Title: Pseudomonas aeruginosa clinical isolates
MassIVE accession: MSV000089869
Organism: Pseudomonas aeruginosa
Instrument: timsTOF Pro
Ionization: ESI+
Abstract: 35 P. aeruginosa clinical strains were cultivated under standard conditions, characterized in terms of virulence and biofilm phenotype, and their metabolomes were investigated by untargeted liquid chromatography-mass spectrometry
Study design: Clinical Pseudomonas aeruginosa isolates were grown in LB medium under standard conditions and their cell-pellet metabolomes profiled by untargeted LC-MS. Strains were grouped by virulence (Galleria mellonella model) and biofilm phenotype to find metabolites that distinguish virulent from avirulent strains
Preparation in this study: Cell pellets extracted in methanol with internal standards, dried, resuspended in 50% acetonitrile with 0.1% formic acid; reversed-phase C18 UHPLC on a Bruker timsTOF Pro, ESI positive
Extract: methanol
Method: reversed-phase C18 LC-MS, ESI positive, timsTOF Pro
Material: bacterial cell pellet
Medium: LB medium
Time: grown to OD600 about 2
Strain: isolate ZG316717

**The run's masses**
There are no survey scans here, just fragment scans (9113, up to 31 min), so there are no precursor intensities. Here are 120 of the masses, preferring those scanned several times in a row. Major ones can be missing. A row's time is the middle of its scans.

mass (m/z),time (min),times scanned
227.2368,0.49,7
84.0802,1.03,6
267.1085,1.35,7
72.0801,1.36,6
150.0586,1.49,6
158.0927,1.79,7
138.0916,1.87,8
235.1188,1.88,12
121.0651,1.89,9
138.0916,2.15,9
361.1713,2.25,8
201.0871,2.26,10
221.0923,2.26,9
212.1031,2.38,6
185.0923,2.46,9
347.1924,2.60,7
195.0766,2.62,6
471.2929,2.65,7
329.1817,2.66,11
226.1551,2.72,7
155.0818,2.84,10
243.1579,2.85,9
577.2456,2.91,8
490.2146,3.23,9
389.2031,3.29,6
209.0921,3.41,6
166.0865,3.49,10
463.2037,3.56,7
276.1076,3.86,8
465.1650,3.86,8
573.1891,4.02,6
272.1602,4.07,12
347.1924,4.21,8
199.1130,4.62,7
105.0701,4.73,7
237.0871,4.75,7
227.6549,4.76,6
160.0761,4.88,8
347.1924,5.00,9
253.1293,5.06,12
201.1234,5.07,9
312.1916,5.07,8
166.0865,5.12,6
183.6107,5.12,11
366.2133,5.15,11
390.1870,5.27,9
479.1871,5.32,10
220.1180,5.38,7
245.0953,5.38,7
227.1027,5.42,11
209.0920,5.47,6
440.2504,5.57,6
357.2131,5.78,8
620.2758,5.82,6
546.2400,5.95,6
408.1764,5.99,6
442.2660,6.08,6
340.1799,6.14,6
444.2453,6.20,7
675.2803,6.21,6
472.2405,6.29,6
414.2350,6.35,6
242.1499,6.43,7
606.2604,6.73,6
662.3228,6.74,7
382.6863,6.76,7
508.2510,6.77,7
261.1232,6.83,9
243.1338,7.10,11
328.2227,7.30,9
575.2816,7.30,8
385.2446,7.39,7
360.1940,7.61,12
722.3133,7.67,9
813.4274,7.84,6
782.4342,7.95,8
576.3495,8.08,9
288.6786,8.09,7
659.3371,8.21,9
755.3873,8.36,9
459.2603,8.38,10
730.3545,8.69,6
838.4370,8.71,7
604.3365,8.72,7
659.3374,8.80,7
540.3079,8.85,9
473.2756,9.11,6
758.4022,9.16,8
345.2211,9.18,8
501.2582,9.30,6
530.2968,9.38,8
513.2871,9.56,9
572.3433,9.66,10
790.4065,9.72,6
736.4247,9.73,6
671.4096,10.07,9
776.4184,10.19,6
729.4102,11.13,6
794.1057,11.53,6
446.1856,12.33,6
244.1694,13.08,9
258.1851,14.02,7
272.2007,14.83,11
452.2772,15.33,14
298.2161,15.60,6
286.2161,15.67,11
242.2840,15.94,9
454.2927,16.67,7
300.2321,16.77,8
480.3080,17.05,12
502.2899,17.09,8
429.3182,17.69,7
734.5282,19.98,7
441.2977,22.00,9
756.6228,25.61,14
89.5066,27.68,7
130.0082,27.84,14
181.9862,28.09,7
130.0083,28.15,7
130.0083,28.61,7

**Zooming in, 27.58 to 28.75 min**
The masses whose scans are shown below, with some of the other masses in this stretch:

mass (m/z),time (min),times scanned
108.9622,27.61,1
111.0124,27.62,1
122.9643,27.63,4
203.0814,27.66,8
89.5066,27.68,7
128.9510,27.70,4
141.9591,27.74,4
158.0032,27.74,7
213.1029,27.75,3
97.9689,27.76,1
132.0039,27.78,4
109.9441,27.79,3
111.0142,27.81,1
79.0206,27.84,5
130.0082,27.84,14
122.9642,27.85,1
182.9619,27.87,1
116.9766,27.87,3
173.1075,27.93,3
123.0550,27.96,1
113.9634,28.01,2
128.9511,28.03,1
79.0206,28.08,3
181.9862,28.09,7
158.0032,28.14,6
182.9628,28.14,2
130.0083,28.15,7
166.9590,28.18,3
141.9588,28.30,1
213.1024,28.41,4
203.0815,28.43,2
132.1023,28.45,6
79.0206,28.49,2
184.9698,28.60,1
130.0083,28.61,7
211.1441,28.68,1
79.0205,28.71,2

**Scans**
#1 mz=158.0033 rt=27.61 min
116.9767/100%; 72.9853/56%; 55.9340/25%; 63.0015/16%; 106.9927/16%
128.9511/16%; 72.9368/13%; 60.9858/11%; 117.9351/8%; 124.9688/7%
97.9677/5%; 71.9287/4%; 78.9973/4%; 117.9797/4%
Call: Likely inorganic or metal-containing ion.

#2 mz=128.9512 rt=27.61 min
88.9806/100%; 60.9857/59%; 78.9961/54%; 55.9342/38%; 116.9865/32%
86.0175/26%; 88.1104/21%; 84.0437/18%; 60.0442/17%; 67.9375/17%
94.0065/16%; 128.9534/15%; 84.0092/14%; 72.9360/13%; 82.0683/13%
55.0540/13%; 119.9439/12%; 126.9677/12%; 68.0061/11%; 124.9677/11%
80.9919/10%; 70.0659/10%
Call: Likely inorganic or metal-containing ion. A better scan would help confirm this.

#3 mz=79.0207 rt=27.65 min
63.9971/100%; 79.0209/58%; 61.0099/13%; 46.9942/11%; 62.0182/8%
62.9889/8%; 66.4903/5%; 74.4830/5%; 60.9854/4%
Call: [M+H]+ of C2H6OS, probably Dimethyl sulfoxide, C[S+](C)[O-].
Chance of each structure for C2H6OS [M+H]+:
Dimethyl sulfoxide, C[S+](C)[O-] 0.78
something else 0.22
Assigned peaks:
79.0209 C2H7OS+ precursor
61.0099 C2H5S+ loss of H2O
46.9942 CH3S+ loss of CH4O

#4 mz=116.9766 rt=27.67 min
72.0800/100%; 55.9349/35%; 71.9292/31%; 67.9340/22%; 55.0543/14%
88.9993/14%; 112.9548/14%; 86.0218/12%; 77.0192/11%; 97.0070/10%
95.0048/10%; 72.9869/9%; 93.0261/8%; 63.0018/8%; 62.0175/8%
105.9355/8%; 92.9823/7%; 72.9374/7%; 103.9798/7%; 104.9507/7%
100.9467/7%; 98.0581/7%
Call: Likely inorganic or metal-containing ion. A better scan would help confirm this.

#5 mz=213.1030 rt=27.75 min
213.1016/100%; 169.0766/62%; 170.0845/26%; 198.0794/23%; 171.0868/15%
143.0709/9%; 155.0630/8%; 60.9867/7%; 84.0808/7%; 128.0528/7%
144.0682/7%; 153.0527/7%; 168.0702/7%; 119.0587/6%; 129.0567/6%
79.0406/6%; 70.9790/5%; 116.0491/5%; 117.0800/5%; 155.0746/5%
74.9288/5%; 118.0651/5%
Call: Ion C13H13N2O+, likely [M+H]+ of C13H12N2O; structure open.
Chance of each structure for C13H12N2O [M+H]+:
Harmine, COc1ccc2c(c1)[nH]c1c(C)nccc12 0.26
6-Methoxyharman, COc1ccc2[nH]c3c(C)nccc3c2c1 0.10
7-methoxy-1-methyl-2H-pyrido[3,4-b]indole, COc1ccc2c3cc[nH]c(C)c-3nc2c1 0.05
something else 0.59
Assigned peaks:
213.1016 C13H13N2O+ precursor
198.0794 C12H10N2O+•
170.0845 C11H10N2+•
169.0766 C11H9N2+ loss of C2H4O
144.0682 C9H8N2+•
118.0651 C8H8N+ loss of C5H5NO
116.0491 C8H6N+ loss of C5H7NO

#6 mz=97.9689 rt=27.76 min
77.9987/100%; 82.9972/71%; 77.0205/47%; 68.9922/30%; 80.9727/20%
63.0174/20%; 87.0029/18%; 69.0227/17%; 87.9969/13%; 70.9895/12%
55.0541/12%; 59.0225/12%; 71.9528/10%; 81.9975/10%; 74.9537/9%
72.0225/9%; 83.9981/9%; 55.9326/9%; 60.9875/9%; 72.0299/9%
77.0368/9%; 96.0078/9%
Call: No annotation.

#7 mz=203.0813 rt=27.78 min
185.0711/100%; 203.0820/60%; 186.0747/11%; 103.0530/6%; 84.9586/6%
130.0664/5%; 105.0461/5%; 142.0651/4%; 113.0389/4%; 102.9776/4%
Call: Tentatively Vasicinone, O=c1c2ccccc2nc2n1CCC2O (C11H10N2O2, [M+H]+).
Chance of each structure for C11H10N2O2 [M+H]+:
Vasicinone, O=c1c2ccccc2nc2n1CCC2O 0.58
something else 0.42
Assigned peaks:
203.0820 C11H11N2O2+ precursor
185.0711 C11H9N2O+ loss of H2O
142.0651 C10H8N+ loss of CH3NO2
113.0389 C9H5+ loss of C2H6N2O2

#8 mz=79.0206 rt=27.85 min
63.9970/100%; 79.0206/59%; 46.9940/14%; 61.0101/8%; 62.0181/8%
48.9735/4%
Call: [M+H]+ of C2H6OS, probably Dimethyl sulfoxide, C[S+](C)[O-].
Chance of each structure for C2H6OS [M+H]+:
Dimethyl sulfoxide, C[S+](C)[O-] 0.78
something else 0.22
Assigned peaks:
79.0206 C2H7OS+ precursor
61.0101 C2H5S+ loss of H2O
48.9735 HOS+ loss of C2H6

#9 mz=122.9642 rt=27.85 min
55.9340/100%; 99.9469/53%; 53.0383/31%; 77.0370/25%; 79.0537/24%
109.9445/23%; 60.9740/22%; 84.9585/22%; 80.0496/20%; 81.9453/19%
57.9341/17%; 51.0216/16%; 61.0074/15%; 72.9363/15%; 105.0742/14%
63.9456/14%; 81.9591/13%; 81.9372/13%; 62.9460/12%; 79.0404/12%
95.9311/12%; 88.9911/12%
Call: Likely inorganic or metal-containing ion.

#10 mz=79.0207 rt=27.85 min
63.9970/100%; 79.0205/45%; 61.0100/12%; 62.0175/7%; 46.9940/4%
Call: [M+H]+ of C2H6OS, probably Dimethyl sulfoxide, C[S+](C)[O-].
Chance of each structure for C2H6OS [M+H]+:
Dimethyl sulfoxide, C[S+](C)[O-] 0.78
something else 0.22
Assigned peaks:
79.0205 C2H7OS+ precursor
61.0100 C2H5S+ loss of H2O
46.9940 CH3S+ loss of CH4O

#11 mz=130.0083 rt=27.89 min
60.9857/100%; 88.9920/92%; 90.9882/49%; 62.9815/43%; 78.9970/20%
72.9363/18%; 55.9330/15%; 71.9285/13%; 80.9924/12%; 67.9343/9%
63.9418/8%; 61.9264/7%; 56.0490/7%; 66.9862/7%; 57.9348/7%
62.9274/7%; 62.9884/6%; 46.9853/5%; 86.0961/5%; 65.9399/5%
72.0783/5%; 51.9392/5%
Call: Unassigned.

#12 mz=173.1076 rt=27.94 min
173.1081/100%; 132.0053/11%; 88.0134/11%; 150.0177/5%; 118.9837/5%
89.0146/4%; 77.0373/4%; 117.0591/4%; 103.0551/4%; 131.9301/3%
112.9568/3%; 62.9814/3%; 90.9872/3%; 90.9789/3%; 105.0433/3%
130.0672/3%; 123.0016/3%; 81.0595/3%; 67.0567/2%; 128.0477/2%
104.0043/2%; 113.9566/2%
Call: Ion formula probably C11H13N2+. A better scan would help confirm this.

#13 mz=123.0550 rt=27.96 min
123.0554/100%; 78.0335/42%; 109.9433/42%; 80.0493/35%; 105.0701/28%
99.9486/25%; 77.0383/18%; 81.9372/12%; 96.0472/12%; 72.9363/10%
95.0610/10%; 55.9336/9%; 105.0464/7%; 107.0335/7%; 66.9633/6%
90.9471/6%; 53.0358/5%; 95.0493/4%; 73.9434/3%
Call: [M+H]+ of C6H6N2O, probably Nicotinamide, NC(=O)c1cccnc1.

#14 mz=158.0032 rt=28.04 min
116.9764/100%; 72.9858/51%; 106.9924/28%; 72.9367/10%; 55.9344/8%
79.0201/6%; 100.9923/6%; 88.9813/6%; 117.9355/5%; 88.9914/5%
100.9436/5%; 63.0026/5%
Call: Likely inorganic or metal-containing ion.

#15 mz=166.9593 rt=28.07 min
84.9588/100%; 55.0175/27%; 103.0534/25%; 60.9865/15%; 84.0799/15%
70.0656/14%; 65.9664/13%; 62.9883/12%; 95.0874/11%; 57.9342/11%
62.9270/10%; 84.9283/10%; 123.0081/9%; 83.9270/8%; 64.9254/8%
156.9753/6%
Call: Likely inorganic or metal-containing ion. A better scan would help confirm this.

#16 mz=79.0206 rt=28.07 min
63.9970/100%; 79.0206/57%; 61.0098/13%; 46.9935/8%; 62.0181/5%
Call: [M+H]+ of C2H6OS, probably Dimethyl sulfoxide, C[S+](C)[O-].
Chance of each structure for C2H6OS [M+H]+:
Dimethyl sulfoxide, C[S+](C)[O-] 0.78
something else 0.22
Assigned peaks:
79.0206 C2H7OS+ precursor
61.0098 C2H5S+ loss of H2O

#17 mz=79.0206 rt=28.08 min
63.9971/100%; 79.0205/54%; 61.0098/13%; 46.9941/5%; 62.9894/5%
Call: [M+H]+ of C2H6OS, probably Dimethyl sulfoxide, C[S+](C)[O-].
Chance of each structure for C2H6OS [M+H]+:
Dimethyl sulfoxide, C[S+](C)[O-] 0.78
something else 0.22
Assigned peaks:
79.0205 C2H7OS+ precursor
62.9894 CH3OS+ loss of CH4
61.0098 C2H5S+ loss of H2O
46.9941 CH3S+ loss of CH4O

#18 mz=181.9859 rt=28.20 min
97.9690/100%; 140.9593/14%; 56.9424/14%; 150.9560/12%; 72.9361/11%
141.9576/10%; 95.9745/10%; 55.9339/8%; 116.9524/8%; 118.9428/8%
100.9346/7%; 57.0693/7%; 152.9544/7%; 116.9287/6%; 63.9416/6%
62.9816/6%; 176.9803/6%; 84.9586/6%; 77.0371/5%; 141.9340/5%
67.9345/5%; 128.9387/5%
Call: Likely inorganic or metal-containing ion.

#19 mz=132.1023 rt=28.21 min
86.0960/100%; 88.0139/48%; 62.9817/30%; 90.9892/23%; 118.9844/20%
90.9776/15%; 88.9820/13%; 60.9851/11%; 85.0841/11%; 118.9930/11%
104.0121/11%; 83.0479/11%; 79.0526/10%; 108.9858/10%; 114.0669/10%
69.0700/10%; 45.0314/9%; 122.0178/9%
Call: [M+H]+ of C6H13NO2; a weak lead is Leucine, CC(C)CC(N)C(=O)O or something close to it. Much of the strong signal is not assigned to this ion.

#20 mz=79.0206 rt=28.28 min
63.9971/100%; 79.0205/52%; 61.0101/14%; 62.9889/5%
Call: [M+H]+ of C2H6OS, probably Dimethyl sulfoxide, C[S+](C)[O-].
Chance of each structure for C2H6OS [M+H]+:
Dimethyl sulfoxide, C[S+](C)[O-] 0.78
something else 0.22
Assigned peaks:
79.0205 C2H7OS+ precursor
61.0101 C2H5S+ loss of H2O

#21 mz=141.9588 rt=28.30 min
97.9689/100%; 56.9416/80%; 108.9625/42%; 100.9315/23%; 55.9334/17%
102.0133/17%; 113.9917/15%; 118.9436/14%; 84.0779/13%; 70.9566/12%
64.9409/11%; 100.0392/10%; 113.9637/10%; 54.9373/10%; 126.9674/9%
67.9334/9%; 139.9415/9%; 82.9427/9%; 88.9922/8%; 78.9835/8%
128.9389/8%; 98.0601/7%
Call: Likely inorganic or metal-containing ion.

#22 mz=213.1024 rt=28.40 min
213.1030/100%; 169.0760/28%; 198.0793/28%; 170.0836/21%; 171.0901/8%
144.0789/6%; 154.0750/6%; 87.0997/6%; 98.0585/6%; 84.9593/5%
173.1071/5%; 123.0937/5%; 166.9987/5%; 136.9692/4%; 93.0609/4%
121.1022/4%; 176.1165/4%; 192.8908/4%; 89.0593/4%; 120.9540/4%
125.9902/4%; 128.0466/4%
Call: Ion C13H13N2O+, likely [M+H]+ of C13H12N2O; structure open.

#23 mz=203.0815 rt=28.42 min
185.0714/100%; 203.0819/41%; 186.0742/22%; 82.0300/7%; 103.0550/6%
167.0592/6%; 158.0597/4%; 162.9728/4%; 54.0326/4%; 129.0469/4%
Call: [M+H]+ of C11H10N2O2, probably Vasicinone, O=c1c2ccccc2nc2n1CCC2O. Likely class: Diazanaphthalenes. A better scan would help confirm this.
Chance of each structure for C11H10N2O2 [M+H]+:
Vasicinone, O=c1c2ccccc2nc2n1CCC2O 0.81
something else 0.19
Assigned peaks:
203.0819 C11H11N2O2+ precursor
185.0714 C11H9N2O+ loss of H2O
158.0597 C10H8NO+ loss of CH3NO
103.0550 C8H7+

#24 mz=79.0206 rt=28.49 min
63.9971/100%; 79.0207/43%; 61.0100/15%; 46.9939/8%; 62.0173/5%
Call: [M+H]+ of C2H6OS, probably Dimethyl sulfoxide, C[S+](C)[O-].
Chance of each structure for C2H6OS [M+H]+:
Dimethyl sulfoxide, C[S+](C)[O-] 0.78
something else 0.22
Assigned peaks:
79.0207 C2H7OS+ precursor
61.0100 C2H5S+ loss of H2O

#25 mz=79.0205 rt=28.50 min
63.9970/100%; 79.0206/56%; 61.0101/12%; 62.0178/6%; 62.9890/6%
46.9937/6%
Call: [M+H]+ of C2H6OS, probably Dimethyl sulfoxide, C[S+](C)[O-].
Chance of each structure for C2H6OS [M+H]+:
Dimethyl sulfoxide, C[S+](C)[O-] 0.78
something else 0.22
Assigned peaks:
79.0206 C2H7OS+ precursor
62.9890 CH3OS+ loss of CH4
61.0101 C2H5S+ loss of H2O

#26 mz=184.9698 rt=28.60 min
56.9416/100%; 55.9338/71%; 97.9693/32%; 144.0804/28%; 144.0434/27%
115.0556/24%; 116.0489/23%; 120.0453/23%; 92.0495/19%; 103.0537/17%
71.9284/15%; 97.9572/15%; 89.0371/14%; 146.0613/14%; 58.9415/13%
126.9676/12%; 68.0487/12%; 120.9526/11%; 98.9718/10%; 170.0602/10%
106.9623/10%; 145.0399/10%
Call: No confident match or formula.

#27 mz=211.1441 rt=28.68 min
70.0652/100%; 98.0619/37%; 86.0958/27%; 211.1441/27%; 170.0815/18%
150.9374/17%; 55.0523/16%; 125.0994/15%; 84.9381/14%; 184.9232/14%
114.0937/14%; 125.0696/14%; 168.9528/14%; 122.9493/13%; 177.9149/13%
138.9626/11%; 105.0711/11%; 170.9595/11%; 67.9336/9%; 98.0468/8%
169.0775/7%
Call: Ion C11H19N2O2+, likely [M+H]+ of C11H18N2O2; structure open. Much of the strong signal is not assigned to this ion.

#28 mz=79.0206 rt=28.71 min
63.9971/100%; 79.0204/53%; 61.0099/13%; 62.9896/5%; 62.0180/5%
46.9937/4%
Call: [M+H]+ of C2H6OS, probably Dimethyl sulfoxide, C[S+](C)[O-].
Chance of each structure for C2H6OS [M+H]+:
Dimethyl sulfoxide, C[S+](C)[O-] 0.78
something else 0.22
Assigned peaks:
79.0204 C2H7OS+ precursor
62.9896 CH3OS+ loss of CH4
61.0099 C2H5S+ loss of H2O

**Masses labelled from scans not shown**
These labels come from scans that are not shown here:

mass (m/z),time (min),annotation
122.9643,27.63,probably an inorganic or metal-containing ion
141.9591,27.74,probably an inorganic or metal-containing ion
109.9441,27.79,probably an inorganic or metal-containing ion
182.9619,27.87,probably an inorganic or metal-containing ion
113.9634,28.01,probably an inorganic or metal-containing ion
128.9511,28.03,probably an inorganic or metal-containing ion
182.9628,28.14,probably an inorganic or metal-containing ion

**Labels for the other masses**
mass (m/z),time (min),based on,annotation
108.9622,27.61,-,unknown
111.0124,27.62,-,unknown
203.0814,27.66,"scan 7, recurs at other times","tentatively Vasicinone, C11H10N2O2 [M+H]+ (perhaps background, or a peak's tail)"
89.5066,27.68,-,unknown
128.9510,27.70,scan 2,probably an inorganic or metal-containing ion
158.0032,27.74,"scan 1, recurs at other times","probably an inorganic or metal-containing ion (perhaps background, or a peak's tail)"
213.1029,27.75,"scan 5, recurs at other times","probably C13H12N2O [M+H]+ (perhaps background, or a peak's tail)"
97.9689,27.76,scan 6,unknown
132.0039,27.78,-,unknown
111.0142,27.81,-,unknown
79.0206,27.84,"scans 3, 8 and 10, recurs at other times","likely Dimethyl sulfoxide, C2H6OS [M+H]+, usually a lab contaminant (perhaps background, or a peak's tail)"
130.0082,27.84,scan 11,unknown
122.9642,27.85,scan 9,probably an inorganic or metal-containing ion
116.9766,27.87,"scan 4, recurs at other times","probably an inorganic or metal-containing ion (perhaps background, or a peak's tail)"
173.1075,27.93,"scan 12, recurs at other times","tentatively C11H13N2+ (perhaps background, or a peak's tail)"
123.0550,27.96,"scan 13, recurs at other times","likely Nicotinamide, C6H6N2O [M+H]+ (perhaps background, or a peak's tail)"
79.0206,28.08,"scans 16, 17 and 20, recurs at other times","likely Dimethyl sulfoxide, C2H6OS [M+H]+, usually a lab contaminant (perhaps background, or a peak's tail)"
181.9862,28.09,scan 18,probably an inorganic or metal-containing ion
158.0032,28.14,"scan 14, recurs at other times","probably an inorganic or metal-containing ion (perhaps background, or a peak's tail)"
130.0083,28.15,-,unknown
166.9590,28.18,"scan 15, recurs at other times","probably an inorganic or metal-containing ion (perhaps background, or a peak's tail)"
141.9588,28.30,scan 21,probably an inorganic or metal-containing ion
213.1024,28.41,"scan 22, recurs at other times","probably C13H12N2O [M+H]+ (perhaps background, or a peak's tail)"
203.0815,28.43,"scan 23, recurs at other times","likely Vasicinone, C11H10N2O2 [M+H]+ (perhaps background, or a peak's tail)"
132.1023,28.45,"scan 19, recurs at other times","tentatively Leucine or an isomer, C6H13NO2 [M+H]+ (the spectrum may be mixed) (perhaps background, or a peak's tail)"
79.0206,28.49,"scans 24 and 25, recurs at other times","likely Dimethyl sulfoxide, C2H6OS [M+H]+, usually a lab contaminant (perhaps background, or a peak's tail)"
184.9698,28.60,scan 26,unknown
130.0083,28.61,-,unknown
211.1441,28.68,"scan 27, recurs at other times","probably C11H18N2O2 [M+H]+ (the spectrum may be mixed) (perhaps background, or a peak's tail)"
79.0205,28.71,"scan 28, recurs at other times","likely Dimethyl sulfoxide, C2H6OS [M+H]+, usually a lab contaminant (perhaps background, or a peak's tail)"